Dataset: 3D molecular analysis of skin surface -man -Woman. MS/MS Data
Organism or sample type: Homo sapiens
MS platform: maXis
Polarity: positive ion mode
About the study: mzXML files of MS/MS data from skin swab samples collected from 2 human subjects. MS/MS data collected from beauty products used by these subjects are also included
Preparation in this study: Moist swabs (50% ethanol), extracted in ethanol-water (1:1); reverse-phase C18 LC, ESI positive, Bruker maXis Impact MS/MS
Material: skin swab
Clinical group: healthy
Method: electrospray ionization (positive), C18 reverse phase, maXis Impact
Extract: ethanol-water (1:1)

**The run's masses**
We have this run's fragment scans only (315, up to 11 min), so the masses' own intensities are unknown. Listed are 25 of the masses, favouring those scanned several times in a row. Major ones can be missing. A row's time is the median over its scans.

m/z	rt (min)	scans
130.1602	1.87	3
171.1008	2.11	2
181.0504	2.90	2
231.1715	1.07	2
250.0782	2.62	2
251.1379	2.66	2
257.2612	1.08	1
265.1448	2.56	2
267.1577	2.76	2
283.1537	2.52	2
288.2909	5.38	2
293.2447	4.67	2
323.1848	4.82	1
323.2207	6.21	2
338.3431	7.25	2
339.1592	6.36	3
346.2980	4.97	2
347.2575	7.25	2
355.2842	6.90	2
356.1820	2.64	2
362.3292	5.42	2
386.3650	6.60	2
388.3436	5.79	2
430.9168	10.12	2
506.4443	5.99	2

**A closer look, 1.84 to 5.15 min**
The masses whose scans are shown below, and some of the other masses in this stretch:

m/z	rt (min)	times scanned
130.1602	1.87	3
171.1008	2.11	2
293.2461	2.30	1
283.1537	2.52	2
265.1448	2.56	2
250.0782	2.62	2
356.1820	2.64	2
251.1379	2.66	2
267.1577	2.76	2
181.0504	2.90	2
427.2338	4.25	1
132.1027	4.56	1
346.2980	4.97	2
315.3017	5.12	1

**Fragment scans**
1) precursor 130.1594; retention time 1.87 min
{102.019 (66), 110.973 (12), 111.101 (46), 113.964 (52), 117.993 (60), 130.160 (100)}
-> Best ion formula, uncertain: C8H20N+. Some main peaks are unassigned, so the spectrum may be mixed.

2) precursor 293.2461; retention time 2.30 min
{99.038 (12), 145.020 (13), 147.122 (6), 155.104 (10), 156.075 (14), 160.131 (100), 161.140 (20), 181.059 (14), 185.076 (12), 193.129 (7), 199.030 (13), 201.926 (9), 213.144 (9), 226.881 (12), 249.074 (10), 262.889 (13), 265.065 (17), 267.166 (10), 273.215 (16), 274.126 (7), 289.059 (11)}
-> Best ion formula, uncertain: C14H33N2O4+. Some main peaks are unassigned, so the spectrum may be mixed.

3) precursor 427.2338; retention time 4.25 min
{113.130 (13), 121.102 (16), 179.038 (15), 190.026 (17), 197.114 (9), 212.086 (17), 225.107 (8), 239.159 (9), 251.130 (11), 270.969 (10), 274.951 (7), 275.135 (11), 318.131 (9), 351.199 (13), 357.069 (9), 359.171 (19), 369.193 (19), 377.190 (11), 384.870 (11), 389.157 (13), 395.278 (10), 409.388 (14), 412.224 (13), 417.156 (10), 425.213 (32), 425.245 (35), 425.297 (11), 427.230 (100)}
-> Best ion formula, uncertain: C20H36NaO8+. This ion alone may not settle the call.

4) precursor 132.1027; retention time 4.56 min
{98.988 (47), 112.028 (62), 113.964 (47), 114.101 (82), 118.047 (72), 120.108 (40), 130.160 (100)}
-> Best ion formula, uncertain: C6H14NO2+. Some main peaks are unassigned, so the spectrum may be mixed.

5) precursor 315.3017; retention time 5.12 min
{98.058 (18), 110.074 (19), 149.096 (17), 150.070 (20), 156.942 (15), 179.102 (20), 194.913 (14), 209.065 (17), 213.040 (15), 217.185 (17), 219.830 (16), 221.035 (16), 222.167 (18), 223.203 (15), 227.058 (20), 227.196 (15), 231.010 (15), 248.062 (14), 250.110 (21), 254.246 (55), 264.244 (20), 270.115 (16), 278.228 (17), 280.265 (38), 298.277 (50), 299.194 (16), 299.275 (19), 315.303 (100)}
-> Best ion formula, uncertain: C18H39N2O2+. This ion alone may not settle the call. Some main peaks are unassigned, so the spectrum may be mixed.

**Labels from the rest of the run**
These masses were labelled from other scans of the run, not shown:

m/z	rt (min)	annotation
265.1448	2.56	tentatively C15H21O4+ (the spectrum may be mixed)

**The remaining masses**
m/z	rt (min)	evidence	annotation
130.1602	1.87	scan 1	tentatively C8H20N+ (the spectrum may be mixed)
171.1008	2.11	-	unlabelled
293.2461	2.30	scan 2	tentatively C14H33N2O4+ (the spectrum may be mixed)
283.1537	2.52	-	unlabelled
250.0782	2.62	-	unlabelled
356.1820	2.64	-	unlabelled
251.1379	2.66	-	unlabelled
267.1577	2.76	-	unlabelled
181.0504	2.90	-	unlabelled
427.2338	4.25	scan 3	tentatively C20H36NaO8+
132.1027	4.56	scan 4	tentatively C6H14NO2+ (the spectrum may be mixed)
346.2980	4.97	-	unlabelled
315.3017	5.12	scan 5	tentatively C18H39N2O2+ (the spectrum may be mixed)